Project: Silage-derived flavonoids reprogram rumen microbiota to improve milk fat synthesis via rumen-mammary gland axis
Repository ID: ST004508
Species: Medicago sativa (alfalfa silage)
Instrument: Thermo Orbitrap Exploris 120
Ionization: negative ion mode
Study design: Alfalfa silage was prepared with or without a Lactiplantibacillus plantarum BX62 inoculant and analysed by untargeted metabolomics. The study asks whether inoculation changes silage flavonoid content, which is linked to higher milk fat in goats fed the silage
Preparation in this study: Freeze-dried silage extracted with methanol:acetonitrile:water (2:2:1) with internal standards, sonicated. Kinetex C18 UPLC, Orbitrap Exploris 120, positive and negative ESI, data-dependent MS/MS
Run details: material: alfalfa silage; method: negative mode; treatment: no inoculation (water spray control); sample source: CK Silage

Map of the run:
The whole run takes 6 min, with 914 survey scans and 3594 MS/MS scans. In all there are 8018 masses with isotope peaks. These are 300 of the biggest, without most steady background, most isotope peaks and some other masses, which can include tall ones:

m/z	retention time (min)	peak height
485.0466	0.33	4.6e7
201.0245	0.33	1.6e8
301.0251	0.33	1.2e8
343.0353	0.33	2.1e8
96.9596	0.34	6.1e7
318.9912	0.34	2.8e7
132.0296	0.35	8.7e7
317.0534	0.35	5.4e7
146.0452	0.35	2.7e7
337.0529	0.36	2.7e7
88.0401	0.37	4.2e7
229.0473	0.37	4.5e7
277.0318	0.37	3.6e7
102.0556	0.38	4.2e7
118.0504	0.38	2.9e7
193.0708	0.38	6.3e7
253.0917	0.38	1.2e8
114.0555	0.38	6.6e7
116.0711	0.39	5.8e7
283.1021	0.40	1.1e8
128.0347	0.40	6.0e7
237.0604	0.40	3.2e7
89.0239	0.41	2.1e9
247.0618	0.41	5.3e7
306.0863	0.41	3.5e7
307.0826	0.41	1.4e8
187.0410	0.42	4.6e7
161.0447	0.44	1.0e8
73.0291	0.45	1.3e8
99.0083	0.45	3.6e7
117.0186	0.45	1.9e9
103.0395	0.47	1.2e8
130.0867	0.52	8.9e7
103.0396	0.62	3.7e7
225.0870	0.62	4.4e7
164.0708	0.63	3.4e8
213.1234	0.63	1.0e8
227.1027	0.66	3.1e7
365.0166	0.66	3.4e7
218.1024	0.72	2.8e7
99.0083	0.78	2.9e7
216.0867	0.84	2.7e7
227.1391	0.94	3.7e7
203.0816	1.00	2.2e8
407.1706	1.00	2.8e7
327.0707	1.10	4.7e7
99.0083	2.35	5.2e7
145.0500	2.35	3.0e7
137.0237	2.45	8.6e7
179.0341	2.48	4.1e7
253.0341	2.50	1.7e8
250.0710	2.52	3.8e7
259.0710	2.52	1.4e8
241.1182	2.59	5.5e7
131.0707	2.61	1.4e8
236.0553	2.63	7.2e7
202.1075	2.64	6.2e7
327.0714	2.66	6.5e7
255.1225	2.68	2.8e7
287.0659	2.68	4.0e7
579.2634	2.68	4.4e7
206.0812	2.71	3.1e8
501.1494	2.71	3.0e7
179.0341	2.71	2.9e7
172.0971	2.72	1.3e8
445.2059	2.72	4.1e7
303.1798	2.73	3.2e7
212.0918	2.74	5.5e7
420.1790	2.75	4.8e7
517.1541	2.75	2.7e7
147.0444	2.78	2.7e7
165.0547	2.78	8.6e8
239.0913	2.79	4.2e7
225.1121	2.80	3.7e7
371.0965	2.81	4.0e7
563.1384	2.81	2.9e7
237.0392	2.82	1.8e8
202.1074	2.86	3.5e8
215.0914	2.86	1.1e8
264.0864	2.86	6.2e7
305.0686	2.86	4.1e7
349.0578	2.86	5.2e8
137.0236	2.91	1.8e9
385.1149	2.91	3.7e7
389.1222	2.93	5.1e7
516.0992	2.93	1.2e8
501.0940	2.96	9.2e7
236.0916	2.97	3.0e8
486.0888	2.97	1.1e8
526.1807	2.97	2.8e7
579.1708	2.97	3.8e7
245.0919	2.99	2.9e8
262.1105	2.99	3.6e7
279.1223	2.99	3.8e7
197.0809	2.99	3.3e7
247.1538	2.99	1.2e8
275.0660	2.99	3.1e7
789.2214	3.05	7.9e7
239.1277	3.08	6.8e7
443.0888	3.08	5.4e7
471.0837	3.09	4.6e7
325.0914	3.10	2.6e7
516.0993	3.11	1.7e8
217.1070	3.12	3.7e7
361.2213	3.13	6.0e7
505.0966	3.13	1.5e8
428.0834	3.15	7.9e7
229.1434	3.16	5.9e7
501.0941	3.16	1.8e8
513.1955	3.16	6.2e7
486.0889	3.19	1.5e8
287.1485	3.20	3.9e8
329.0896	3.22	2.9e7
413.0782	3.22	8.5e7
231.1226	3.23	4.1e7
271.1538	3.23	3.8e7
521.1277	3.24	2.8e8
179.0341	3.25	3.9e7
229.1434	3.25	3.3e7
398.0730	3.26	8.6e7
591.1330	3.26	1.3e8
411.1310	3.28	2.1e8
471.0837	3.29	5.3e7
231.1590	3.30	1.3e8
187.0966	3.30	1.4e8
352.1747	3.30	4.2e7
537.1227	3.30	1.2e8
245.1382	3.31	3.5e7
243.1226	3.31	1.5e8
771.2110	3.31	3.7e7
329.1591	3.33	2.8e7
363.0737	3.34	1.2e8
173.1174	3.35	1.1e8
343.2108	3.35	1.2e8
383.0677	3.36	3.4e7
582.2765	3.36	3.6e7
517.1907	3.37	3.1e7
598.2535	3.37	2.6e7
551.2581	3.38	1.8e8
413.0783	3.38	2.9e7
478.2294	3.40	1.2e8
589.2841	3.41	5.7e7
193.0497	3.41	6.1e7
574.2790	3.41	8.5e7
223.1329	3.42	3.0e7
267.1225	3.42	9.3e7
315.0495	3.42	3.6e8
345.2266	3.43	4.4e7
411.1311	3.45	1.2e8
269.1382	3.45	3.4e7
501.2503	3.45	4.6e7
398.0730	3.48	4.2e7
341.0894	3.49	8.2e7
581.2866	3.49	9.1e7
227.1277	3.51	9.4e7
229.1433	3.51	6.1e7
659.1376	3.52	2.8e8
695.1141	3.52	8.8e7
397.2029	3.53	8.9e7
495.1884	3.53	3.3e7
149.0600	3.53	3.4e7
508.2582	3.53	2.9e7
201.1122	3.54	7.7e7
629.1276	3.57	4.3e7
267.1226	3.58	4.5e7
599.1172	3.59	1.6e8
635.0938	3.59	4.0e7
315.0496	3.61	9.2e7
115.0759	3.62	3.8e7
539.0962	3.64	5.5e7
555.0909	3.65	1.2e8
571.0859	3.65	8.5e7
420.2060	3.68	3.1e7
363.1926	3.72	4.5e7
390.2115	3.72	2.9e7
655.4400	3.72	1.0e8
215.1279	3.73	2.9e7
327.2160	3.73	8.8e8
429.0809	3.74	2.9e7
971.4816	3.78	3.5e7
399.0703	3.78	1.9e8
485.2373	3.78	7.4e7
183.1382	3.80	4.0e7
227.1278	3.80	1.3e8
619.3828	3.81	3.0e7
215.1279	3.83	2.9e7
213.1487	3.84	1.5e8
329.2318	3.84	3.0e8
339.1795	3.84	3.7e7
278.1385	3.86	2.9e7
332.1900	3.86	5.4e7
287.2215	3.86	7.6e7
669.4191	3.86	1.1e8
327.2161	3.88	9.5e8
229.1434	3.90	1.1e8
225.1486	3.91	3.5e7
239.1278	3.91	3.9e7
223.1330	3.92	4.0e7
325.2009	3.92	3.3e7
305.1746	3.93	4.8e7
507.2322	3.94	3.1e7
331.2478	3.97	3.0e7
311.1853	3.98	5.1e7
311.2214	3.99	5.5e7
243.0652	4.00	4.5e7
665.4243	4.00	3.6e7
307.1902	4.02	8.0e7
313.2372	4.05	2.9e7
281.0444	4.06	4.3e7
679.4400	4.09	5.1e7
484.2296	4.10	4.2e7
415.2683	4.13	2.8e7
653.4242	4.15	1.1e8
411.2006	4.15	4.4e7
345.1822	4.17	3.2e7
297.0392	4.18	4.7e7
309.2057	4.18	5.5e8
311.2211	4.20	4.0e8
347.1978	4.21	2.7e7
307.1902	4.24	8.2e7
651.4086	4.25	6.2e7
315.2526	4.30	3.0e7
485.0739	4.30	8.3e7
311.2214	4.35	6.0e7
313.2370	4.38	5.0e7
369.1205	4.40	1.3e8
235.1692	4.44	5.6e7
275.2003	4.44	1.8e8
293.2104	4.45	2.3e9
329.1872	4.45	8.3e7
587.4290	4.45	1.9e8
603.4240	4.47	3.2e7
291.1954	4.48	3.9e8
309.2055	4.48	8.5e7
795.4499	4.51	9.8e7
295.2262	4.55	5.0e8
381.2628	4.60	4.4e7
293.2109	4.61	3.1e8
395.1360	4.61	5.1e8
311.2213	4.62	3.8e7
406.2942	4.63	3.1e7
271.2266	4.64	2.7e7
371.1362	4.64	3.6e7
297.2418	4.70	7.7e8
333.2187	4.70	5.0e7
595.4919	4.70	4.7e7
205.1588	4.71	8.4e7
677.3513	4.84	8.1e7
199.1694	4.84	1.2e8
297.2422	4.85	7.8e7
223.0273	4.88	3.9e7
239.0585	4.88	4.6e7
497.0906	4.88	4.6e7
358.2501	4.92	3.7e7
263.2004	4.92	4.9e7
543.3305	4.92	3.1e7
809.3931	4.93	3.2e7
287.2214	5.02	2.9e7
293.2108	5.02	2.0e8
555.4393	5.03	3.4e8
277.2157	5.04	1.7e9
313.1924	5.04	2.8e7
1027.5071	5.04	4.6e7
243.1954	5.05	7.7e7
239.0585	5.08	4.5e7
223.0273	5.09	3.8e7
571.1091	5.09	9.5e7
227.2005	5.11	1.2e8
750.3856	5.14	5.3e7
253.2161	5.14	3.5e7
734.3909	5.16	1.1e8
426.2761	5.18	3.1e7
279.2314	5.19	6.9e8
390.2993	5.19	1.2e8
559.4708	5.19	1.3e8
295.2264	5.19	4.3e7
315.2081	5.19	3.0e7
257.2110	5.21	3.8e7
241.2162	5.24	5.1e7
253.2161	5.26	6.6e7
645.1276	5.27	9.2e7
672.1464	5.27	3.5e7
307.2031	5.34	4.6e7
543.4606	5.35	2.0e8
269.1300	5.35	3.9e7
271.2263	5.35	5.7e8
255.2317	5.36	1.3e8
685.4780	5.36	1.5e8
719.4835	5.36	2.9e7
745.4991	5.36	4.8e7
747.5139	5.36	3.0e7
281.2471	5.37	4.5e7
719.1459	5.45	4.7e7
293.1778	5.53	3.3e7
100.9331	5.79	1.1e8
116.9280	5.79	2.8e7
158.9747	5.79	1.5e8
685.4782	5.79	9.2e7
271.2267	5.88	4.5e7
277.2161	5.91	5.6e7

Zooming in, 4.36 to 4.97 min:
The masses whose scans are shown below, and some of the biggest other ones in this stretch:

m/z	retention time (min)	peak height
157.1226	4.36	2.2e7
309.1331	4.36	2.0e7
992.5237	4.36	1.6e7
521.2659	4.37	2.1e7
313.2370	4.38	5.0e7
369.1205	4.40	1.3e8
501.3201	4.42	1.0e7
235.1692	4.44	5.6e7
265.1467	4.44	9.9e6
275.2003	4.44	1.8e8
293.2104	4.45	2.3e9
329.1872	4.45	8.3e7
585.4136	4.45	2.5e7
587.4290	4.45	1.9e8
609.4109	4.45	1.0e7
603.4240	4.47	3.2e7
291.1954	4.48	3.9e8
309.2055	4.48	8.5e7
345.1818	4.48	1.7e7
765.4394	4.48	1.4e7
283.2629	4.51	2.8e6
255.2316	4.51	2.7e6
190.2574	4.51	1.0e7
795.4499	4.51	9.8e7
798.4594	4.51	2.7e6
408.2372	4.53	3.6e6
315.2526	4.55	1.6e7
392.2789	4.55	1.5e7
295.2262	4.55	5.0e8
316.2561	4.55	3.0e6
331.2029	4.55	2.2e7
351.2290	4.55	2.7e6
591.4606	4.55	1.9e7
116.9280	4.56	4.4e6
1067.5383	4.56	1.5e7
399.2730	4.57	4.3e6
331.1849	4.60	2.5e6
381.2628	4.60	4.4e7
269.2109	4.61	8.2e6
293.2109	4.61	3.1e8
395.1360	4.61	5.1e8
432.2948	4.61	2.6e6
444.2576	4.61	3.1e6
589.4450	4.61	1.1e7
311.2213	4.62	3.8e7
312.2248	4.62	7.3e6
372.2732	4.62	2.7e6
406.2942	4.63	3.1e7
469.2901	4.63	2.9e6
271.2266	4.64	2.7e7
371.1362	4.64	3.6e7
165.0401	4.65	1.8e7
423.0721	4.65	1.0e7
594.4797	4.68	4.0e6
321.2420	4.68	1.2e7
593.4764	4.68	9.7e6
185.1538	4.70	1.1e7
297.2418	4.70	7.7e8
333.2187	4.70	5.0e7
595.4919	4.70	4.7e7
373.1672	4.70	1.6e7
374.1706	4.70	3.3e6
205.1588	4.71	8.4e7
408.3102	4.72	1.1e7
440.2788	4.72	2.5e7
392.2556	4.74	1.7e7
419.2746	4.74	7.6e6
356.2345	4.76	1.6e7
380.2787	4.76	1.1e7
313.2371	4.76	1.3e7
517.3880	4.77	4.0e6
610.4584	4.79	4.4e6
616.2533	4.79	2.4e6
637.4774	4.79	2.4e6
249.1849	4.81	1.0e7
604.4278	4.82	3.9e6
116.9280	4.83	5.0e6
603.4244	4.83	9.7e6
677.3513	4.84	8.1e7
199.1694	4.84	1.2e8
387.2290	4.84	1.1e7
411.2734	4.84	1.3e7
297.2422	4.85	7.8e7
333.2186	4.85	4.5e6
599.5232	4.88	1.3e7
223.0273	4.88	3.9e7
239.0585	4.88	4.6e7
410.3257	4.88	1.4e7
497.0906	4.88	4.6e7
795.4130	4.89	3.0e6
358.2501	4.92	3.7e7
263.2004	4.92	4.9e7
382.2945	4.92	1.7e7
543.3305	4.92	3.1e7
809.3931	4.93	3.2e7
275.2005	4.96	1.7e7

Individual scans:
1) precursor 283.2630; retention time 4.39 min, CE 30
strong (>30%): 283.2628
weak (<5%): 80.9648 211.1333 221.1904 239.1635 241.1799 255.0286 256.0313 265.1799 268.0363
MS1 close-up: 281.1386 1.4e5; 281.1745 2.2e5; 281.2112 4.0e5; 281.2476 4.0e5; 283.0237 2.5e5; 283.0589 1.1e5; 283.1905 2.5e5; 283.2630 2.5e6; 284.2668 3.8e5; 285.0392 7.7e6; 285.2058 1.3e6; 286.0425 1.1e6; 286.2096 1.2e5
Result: Best ion formula, uncertain: C18H35O2-.

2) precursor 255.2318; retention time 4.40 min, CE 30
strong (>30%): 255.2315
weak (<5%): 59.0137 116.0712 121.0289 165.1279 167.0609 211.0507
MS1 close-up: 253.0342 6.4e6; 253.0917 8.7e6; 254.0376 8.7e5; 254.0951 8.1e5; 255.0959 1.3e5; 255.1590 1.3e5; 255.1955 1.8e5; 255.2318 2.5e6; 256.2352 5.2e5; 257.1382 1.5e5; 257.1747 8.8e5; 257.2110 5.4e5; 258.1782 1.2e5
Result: C16H31O2-; most likely C16H32O2 as [M-H]-. No structure assigned.

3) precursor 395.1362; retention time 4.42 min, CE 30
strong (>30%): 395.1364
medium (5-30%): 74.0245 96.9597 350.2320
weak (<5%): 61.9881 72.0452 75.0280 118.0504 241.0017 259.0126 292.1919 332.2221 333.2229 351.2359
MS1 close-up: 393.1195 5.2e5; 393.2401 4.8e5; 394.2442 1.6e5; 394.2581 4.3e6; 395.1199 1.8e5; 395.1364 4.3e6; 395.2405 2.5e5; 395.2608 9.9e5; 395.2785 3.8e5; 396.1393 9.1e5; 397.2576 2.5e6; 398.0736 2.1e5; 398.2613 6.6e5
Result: Ion formula C16H27O9S-; adduct and structure open. This scan alone may not settle the call.

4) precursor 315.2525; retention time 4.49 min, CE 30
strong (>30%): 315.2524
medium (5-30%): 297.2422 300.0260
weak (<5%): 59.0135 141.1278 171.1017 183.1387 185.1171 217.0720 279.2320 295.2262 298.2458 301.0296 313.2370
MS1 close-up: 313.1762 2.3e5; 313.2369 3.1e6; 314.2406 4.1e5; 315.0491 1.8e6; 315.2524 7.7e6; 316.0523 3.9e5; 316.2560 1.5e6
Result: Ion formula C18H35O4-; adduct and structure open.

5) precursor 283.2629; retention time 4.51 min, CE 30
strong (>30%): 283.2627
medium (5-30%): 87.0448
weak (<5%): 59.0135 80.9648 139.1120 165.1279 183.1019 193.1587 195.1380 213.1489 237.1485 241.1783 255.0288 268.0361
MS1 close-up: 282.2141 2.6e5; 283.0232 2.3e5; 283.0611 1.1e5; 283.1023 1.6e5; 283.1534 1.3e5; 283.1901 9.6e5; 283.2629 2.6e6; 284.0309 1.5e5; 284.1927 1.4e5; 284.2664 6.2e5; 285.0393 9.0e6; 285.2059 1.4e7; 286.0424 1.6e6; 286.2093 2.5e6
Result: C18H35O2-; most likely C18H36O2 as [M-H]-. No structure assigned.

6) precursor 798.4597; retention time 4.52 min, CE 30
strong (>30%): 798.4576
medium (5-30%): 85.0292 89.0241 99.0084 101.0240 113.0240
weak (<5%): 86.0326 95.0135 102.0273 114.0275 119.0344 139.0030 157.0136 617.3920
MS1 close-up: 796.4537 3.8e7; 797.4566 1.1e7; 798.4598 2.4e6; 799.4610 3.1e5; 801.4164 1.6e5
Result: By mass alone: 157.0136 C6H5O5-, 119.0344 C4H7O4-, 113.0240 C5H5O3-, 101.0240 C4H5O3-, 99.0084 C4H3O3-, 95.0135 C5H3O2-, 89.0241 C3H5O3-, 85.0292 C4H5O2-. Often a marker: 113.0240 (hexuronic acid or hexose fragment), 89.0241 (lactate); isomers are possible.

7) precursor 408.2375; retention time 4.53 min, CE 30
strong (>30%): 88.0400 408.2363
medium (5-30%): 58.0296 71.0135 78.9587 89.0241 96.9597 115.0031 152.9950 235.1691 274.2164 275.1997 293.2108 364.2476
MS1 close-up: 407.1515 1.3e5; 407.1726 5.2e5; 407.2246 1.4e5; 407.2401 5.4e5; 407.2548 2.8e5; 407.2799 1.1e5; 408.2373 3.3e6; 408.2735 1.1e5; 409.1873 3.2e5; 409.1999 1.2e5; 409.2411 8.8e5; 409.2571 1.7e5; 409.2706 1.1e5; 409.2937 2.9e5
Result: Best ion formula, uncertain: C22H34NO6-.
Peaks:
  408.2363: C22H34NO6- precursor
  364.2476: C21H34NO4-
  293.2108: C18H29O3-
  275.1997: C18H27O2-
  274.2164: C18H28NO-
  235.1691: C15H23O2-
  115.0031: C4H3O4-
  89.0241: C3H5O3-
  88.0400: C3H6NO2-
  71.0135: C3H3O2-
  58.0296: C2H4NO-

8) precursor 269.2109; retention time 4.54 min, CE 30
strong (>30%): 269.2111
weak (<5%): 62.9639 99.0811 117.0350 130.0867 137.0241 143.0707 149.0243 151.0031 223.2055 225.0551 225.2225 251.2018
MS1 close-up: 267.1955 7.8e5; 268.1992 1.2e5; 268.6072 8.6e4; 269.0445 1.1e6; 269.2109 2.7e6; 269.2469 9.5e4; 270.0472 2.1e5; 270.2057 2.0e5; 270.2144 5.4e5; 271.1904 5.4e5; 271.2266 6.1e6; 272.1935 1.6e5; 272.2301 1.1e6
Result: Ion formula C16H29O3-; adduct and structure open.

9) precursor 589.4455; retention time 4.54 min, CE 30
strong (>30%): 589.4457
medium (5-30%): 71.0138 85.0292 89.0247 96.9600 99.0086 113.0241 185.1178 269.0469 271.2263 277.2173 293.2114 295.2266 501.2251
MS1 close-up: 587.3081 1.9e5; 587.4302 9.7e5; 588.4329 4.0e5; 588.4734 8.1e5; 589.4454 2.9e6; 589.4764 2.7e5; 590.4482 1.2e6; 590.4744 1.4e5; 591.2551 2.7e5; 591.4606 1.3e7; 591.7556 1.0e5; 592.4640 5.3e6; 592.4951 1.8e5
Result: Best ion formula, uncertain: C36H61O6-. This scan alone may not settle the call.
Peaks:
  589.4457: C36H61O6- precursor
  295.2266: C18H31O3-
  293.2114: C18H29O3-
  271.2263: C16H31O3-
  185.1178: C10H17O3-
  113.0241: C5H5O3-
  99.0086: C4H3O3-
  89.0247: C3H5O3-
  85.0292: C4H5O2-
  71.0138: C3H3O2-

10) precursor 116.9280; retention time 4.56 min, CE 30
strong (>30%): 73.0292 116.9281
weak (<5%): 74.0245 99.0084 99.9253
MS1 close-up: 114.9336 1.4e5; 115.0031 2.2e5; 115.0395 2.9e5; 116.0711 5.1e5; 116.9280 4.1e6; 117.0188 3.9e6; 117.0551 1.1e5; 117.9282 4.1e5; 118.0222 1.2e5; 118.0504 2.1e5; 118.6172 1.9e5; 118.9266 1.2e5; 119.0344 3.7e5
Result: Unknown.

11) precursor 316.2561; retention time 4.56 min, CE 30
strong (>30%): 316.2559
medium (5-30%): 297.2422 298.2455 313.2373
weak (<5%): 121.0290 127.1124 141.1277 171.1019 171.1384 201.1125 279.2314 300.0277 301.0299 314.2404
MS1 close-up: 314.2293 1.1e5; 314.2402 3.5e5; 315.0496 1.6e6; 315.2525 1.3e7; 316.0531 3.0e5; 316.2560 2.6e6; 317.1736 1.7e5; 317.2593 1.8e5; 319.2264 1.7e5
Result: [M-H]- of C18H36O4; probably 9,10-Dihydroxystearic acid, CCCCCCCCC(O)C(O)CCCCCCCC(=O)O or a near isomer. Likely class: Fatty Acyls. The selected precursor is its M+1 isotope peak.

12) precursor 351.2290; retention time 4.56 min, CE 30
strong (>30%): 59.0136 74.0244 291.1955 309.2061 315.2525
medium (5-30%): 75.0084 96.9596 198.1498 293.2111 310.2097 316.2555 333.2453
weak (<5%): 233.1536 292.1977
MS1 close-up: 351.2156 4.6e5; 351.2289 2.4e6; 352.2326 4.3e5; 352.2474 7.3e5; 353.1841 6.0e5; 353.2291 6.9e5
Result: Ion formula C18H36ClO4-; adduct and structure open. Another ion of the same compound would help confirm this. Much of the strong signal is not assigned to this ion.

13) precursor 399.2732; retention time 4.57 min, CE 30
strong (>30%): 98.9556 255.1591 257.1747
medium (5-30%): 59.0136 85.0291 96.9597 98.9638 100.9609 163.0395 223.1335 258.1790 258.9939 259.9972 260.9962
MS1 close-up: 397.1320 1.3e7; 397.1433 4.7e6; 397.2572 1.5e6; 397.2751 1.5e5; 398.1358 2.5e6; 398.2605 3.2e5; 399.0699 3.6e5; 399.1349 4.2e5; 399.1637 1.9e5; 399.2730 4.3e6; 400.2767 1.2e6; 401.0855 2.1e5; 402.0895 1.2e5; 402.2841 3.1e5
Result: Best ion formula, uncertain: C22H39O6-.

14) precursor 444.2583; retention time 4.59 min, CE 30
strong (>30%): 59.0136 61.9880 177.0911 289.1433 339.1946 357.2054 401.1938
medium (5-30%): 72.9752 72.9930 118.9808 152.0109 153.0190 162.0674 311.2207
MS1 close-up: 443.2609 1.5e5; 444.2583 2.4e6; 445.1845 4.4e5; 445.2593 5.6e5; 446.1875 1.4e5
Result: By mass alone: 72.9930 C2HO3-, 59.0136 C2H3O2-.

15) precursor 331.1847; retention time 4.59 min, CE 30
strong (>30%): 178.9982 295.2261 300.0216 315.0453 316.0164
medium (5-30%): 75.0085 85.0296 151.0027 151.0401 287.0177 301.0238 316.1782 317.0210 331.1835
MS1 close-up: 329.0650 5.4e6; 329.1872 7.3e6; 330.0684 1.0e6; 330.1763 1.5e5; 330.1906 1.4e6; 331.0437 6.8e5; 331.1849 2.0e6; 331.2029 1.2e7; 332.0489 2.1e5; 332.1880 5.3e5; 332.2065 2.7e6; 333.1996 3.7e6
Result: By mass alone: 85.0296 C4H5O2-, 75.0085 C2H3O3-. The spectrum may be mixed.

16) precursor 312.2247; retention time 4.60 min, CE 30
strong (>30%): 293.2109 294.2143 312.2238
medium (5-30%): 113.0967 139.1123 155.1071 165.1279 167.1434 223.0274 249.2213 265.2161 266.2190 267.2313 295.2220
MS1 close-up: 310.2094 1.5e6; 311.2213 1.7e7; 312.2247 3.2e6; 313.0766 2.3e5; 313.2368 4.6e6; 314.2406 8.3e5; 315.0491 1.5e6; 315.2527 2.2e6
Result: Ion formula C18H31O4-; adduct and structure open. The selected precursor is its M+1 isotope peak.

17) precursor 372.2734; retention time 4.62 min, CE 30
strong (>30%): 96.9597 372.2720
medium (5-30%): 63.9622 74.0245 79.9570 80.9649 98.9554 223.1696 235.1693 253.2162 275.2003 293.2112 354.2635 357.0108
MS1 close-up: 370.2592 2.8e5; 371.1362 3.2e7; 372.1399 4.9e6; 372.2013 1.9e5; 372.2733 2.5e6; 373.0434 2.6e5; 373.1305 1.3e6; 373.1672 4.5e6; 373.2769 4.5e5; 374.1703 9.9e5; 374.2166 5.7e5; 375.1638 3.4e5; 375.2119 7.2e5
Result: Best ion formula, uncertain: C20H38NO5-. This scan alone may not settle the call. The spectrum may be mixed.

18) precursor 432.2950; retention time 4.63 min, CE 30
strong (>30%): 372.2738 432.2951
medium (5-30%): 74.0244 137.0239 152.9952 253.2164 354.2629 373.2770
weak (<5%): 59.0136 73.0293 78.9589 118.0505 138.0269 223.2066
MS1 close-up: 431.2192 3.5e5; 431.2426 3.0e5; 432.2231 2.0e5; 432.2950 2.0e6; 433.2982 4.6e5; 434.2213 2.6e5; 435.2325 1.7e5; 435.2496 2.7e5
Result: Best ion formula, uncertain: C22H42NO7-.
Peaks:
  432.2951: C22H42NO7- precursor
  372.2738: C20H38NO5-
  354.2629: C20H36NO4-
  253.2164: C16H29O2-
  137.0239: C7H5O3-
  118.0505: C4H8NO3-
  74.0244: C2H4NO2-
  73.0293: C3H5O2-
  59.0136: C2H3O2-

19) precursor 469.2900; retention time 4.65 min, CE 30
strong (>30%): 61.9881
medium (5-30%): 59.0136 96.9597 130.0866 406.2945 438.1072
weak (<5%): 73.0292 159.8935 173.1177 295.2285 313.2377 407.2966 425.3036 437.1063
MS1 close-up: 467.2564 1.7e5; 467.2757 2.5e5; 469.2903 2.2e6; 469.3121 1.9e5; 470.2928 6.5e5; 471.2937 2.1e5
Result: Formula candidates: C24H41N2O7- 0.59. If C24H41N2O7-: fragments: 173.1177 C9H17O3-, 130.0866 C6H12NO2-, 59.0136 C2H3O2-.

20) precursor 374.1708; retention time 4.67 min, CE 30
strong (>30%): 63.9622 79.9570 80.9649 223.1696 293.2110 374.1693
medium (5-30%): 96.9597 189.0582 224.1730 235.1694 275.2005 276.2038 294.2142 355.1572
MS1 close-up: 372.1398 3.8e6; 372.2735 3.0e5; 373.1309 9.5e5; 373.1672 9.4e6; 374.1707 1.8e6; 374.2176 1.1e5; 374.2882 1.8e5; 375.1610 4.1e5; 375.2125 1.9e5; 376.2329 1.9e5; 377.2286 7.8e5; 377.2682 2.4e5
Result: Best ion formula, uncertain: C18H29O6S-. The selected precursor is its M+1 isotope peak.

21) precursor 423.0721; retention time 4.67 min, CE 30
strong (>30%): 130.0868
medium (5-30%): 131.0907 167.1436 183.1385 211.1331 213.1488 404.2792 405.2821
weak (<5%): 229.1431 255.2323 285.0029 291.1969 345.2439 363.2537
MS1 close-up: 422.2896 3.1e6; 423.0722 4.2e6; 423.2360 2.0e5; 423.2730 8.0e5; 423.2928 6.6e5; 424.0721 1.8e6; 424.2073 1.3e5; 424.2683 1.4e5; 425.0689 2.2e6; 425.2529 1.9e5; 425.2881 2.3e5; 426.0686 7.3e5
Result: By mass alone: 167.1436 C11H19O-, 130.0868 C6H12NO2-. The spectrum may be mixed.

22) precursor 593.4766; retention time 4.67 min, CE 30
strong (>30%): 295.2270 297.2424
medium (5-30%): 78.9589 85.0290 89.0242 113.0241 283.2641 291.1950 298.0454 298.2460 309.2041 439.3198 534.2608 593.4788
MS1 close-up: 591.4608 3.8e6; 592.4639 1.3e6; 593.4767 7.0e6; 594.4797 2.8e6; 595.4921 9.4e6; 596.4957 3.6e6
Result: Ion formula C36H65O6-; adduct and structure open. Likely class: Fatty Acyls. This scan alone may not settle the call.
Peaks:
  593.4788: C36H65O6- precursor
  297.2424: C18H33O3-
  295.2270: C18H31O3-
  291.1950: C18H27O3-
  113.0241: C5H5O3-
  89.0242: C3H5O3-
  85.0290: C4H5O2-

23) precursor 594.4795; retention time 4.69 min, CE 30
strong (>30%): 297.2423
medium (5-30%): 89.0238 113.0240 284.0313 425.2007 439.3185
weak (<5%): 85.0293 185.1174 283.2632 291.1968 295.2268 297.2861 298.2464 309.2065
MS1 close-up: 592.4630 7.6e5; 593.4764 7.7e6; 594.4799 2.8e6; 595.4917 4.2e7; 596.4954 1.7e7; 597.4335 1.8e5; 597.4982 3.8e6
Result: C36H65O6-; most likely C36H66O6 as [M-H]-. No structure assigned. Likely class: Fatty Acyls. The selected precursor is its M+1 isotope peak.

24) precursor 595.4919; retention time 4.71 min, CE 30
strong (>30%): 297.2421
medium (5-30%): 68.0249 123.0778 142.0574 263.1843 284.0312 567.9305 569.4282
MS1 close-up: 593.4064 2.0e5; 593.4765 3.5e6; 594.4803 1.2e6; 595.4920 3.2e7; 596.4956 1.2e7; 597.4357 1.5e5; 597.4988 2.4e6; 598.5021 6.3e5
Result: Best ion formula, uncertain: C36H67O6-.
Peaks:
  297.2421: C18H33O3-
  263.1843: C13H27O5-

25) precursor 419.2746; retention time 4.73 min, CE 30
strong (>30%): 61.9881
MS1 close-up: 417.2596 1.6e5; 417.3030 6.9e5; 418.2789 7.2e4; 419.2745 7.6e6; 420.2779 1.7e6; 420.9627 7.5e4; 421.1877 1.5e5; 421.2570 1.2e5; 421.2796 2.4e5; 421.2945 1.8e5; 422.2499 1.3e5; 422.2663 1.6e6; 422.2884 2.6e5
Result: Formula candidates: C20H39N2O7- 0.67.

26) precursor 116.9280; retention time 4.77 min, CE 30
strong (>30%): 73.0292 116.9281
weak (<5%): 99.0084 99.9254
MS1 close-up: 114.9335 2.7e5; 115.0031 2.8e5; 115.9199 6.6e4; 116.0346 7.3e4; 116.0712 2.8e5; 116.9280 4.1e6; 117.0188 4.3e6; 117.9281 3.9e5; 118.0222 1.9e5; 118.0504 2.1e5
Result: No confident match or formula. The spectrum may be mixed.

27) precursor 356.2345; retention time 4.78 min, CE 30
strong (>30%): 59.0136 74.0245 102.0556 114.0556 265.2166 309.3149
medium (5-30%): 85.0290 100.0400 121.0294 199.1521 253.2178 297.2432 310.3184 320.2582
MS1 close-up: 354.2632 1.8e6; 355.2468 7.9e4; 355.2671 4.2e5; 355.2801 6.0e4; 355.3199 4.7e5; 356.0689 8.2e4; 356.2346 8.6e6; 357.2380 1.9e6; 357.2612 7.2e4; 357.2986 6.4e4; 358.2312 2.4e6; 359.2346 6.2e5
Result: Formula candidates: C20H35ClNO2- 0.17. Precursor loses HCl to 320.2582. By mass alone: 114.0556 C5H8NO2-, 102.0556 C4H8NO2-, 100.0400 C4H6NO2-, 85.0290 C4H5O2-, 74.0245 C2H4NO2-, 59.0136 C2H3O2-. Often a marker: 74.0245 (glycinate); isomers are possible.

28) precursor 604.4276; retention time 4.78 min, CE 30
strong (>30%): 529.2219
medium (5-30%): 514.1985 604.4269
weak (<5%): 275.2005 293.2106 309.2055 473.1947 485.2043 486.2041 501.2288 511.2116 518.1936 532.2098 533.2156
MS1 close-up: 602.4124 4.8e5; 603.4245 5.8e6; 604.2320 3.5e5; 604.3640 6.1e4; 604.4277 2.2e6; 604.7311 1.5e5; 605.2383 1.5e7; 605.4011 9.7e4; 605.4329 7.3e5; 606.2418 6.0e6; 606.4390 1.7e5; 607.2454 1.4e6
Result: Ion formula C36H59O7-; adduct and structure open. The selected precursor is its M+1 isotope peak.

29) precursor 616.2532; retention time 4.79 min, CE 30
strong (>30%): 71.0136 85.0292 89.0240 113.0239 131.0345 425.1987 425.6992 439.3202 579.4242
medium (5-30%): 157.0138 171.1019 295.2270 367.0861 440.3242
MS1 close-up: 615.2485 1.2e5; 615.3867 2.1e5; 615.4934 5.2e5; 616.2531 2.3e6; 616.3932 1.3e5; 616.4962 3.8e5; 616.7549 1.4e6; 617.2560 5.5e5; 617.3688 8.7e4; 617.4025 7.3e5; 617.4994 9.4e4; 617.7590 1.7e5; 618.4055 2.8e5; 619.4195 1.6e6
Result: By mass alone: 171.1019 C9H15O3-, 157.0138 C6H5O5-, 131.0345 C5H7O4-, 113.0239 C5H5O3-, 89.0240 C3H5O3-, 85.0292 C4H5O2-, 71.0136 C3H3O2-. Often a marker: 113.0239 (hexuronic acid or hexose fragment), 89.0240 (lactate); isomers are possible. The spectrum may be mixed.

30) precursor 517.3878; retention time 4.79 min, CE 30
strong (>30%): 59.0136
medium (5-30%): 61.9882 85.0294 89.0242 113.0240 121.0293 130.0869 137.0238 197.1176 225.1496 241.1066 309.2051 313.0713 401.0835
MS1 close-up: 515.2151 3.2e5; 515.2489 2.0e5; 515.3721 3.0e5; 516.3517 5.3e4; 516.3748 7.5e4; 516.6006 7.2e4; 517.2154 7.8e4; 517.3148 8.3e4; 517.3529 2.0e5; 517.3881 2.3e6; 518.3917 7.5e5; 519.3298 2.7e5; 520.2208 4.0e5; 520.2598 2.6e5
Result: Formula candidates: C32H53O5- 0.88. If C32H53O5-: fragments: 309.2051 C18H29O4-, 241.1066 C12H17O5-, 225.1496 C13H21O3-, 197.1176 C11H17O3-, 137.0238 C7H5O3-, 121.0293 C7H5O2-, 113.0240 C5H5O3-, 89.0242 C3H5O3-, 85.0294 C4H5O2-, 59.0136 C2H3O2-.

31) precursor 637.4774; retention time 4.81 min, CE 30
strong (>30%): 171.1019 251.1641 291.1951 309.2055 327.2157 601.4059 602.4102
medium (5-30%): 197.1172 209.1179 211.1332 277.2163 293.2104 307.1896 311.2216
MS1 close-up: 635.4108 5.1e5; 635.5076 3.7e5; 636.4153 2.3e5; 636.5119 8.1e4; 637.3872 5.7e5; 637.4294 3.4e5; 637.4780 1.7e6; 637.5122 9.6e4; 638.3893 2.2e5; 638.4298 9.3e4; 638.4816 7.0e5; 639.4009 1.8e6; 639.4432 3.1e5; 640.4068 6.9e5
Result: By mass alone: 171.1019 C9H15O3-.

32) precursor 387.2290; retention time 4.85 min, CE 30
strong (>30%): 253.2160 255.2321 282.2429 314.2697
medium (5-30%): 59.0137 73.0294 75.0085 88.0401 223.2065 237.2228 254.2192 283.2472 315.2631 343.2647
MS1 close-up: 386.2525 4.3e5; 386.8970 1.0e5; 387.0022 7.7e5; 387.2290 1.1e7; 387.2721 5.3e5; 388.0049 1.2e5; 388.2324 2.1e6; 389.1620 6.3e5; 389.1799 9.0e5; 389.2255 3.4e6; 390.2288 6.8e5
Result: By mass alone: 88.0401 C3H6NO2-, 75.0085 C2H3O3-, 73.0294 C3H5O2-, 59.0137 C2H3O2-.

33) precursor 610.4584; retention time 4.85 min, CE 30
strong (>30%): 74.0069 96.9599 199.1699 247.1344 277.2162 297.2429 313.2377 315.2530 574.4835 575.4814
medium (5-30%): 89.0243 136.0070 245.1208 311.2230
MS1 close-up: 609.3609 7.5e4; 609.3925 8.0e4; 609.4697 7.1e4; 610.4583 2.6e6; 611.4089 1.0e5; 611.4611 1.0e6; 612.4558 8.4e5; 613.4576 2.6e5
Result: By mass alone: 89.0243 C3H5O3-. Often a marker: 89.0243 (lactate); isomers are possible.

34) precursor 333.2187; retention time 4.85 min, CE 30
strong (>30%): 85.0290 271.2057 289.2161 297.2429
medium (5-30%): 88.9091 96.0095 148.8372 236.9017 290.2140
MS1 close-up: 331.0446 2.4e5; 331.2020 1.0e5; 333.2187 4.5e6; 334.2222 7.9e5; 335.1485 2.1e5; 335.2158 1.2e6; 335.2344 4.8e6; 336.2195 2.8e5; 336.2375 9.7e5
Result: Ion formula C18H34ClO3-; adduct and structure open. This scan alone may not settle the call.

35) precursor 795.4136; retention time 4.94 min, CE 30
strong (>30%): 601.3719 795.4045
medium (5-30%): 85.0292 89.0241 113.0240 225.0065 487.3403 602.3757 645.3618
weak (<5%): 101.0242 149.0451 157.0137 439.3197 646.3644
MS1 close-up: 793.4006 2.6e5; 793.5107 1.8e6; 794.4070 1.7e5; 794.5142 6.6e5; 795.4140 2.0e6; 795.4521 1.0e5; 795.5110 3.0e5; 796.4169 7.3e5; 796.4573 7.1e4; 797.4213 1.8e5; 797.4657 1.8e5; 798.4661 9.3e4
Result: By mass alone: 157.0137 C6H5O5-, 113.0240 C5H5O3-, 101.0242 C4H5O3-, 89.0241 C3H5O3-, 85.0292 C4H5O2-. Often a marker: 113.0240 (hexuronic acid or hexose fragment), 89.0241 (lactate); isomers are possible.

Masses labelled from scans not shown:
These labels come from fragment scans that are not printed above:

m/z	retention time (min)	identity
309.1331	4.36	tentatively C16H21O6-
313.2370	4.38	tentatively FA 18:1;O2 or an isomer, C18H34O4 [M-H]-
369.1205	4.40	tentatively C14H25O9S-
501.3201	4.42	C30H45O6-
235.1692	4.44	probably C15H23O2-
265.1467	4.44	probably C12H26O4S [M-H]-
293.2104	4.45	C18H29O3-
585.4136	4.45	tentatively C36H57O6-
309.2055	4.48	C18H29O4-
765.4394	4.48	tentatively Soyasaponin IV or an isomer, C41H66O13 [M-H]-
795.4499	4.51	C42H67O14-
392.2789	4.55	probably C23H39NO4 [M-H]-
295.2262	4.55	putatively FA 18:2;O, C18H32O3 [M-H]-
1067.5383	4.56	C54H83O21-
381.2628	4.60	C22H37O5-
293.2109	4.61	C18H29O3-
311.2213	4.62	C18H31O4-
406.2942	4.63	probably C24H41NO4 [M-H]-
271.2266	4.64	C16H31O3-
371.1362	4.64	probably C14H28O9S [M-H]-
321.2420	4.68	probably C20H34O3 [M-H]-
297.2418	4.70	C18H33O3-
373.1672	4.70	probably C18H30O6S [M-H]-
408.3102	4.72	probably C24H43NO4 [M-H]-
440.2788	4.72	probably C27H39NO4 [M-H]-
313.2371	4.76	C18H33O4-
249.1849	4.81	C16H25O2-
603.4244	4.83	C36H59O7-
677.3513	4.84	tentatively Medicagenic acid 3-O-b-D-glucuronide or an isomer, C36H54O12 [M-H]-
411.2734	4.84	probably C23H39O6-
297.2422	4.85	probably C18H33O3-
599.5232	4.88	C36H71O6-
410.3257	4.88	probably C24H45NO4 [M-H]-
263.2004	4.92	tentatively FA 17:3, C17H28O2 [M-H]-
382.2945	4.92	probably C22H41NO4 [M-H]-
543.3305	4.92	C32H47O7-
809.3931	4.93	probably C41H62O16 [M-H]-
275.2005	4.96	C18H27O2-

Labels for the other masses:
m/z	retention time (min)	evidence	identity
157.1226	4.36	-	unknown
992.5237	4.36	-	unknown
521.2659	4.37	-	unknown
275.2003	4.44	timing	probably [M-H-H2O]- of the molecule that gives 293.2104 (C18H30O3)
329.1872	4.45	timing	probably [M+Cl]- of the molecule that gives 293.2104 (C18H30O3)
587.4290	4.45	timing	probably [2M-H]- of the molecule that gives 293.2104 (C18H30O3)
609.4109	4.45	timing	probably [2M+Na-2H]- of the molecule that gives 293.2104 (C18H30O3)
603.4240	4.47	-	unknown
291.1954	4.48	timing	probably [M-H-H2O]- of the molecule that gives 309.2055 (C18H30O4)
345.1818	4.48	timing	probably [M+Cl]- of the molecule that gives 309.2055 (C18H30O4)
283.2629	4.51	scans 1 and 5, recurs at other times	probably C18H36O2 [M-H]- (perhaps background, or a peak's tail)
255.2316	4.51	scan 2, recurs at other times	probably C16H32O2 [M-H]- (perhaps background, or a peak's tail)
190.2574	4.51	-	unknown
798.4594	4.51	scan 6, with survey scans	probably an isotope peak of 795.4499
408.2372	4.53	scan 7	tentatively C22H34NO6-
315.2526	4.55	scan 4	probably C18H35O4-
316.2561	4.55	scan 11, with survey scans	probably an isotope peak of 315.2526
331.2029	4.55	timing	probably [M+Cl]- of the molecule that gives 295.2262 (putatively FA 18:2;O)
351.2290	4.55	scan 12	probably C18H36ClO4- (the spectrum may be mixed)
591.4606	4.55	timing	probably [2M-H]- of the molecule that gives 295.2262 (putatively FA 18:2;O)
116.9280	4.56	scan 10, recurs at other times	unknown (perhaps background, or a peak's tail)
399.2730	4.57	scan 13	tentatively C22H39O6-
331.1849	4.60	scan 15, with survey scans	probably an isotope peak of 329.1872
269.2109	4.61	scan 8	probably C16H29O3-
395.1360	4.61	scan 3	probably C16H27O9S-
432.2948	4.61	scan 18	tentatively C22H42NO7-
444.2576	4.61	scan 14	unknown
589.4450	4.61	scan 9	tentatively C36H61O6-
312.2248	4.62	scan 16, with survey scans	probably an isotope peak of 311.2213
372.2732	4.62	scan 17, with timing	C20H38NO5-, probably an in-source fragment of the molecule that gives 432.2948 (tentatively C22H42NO7-)
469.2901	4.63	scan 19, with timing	probably [M+NO3]- of the molecule that gives 406.2942 (C24H41NO4)
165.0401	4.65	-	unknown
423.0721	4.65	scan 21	unknown
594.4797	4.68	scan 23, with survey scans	probably an isotope peak of 593.4764
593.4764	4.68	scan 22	probably C36H65O6-
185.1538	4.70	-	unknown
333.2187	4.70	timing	probably [M+Cl]- of the molecule that gives 297.2418 (C18H34O3)
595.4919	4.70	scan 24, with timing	probably [2M-H]- of the molecule that gives 297.2418 (C18H34O3)
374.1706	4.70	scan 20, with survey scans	probably an isotope peak of 373.1672
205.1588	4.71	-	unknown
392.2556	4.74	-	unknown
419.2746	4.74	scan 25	unknown
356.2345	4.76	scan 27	unknown
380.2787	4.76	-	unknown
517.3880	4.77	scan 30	unknown
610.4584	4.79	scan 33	unknown
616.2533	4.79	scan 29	unknown
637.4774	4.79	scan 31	unknown
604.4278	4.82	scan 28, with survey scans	probably an isotope peak of 603.4244
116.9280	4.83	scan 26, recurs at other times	unknown (perhaps background, or a peak's tail)
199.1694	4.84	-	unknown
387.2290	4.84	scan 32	unknown
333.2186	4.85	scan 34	probably C18H34ClO3-
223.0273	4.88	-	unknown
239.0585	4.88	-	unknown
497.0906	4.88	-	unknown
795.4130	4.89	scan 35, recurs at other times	unknown (perhaps background, or a peak's tail)
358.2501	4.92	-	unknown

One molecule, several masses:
- At 4.45 min, 5 masses probably come from one molecule, C18H30O3: 293.2104 [M-H]-, 329.1872 [M+Cl]-, 275.2003 [M-H-H2O]-, 587.4290 [2M-H]- and 609.4109 [2M+Na-2H]-.
- At 4.48 min, 3 masses probably come from one molecule, C18H30O4: 309.2055 [M-H]-, 345.1818 [M+Cl]- and 291.1954 [M-H-H2O]-.
- At 4.55 min, 3 masses probably come from one molecule, putatively FA 18:2;O (C18H32O3): 295.2262 [M-H]-, 331.2029 [M+Cl]- and 591.4606 [2M-H]-.
- At 4.63 min, 2 masses probably come from one molecule, C24H41NO4: 406.2942 [M-H]- and 469.2901 [M+NO3]-.
- At 4.70 min, 3 masses probably come from one molecule, C18H34O3: 297.2418 [M-H]-, 333.2187 [M+Cl]- and 595.4919 [2M-H]-.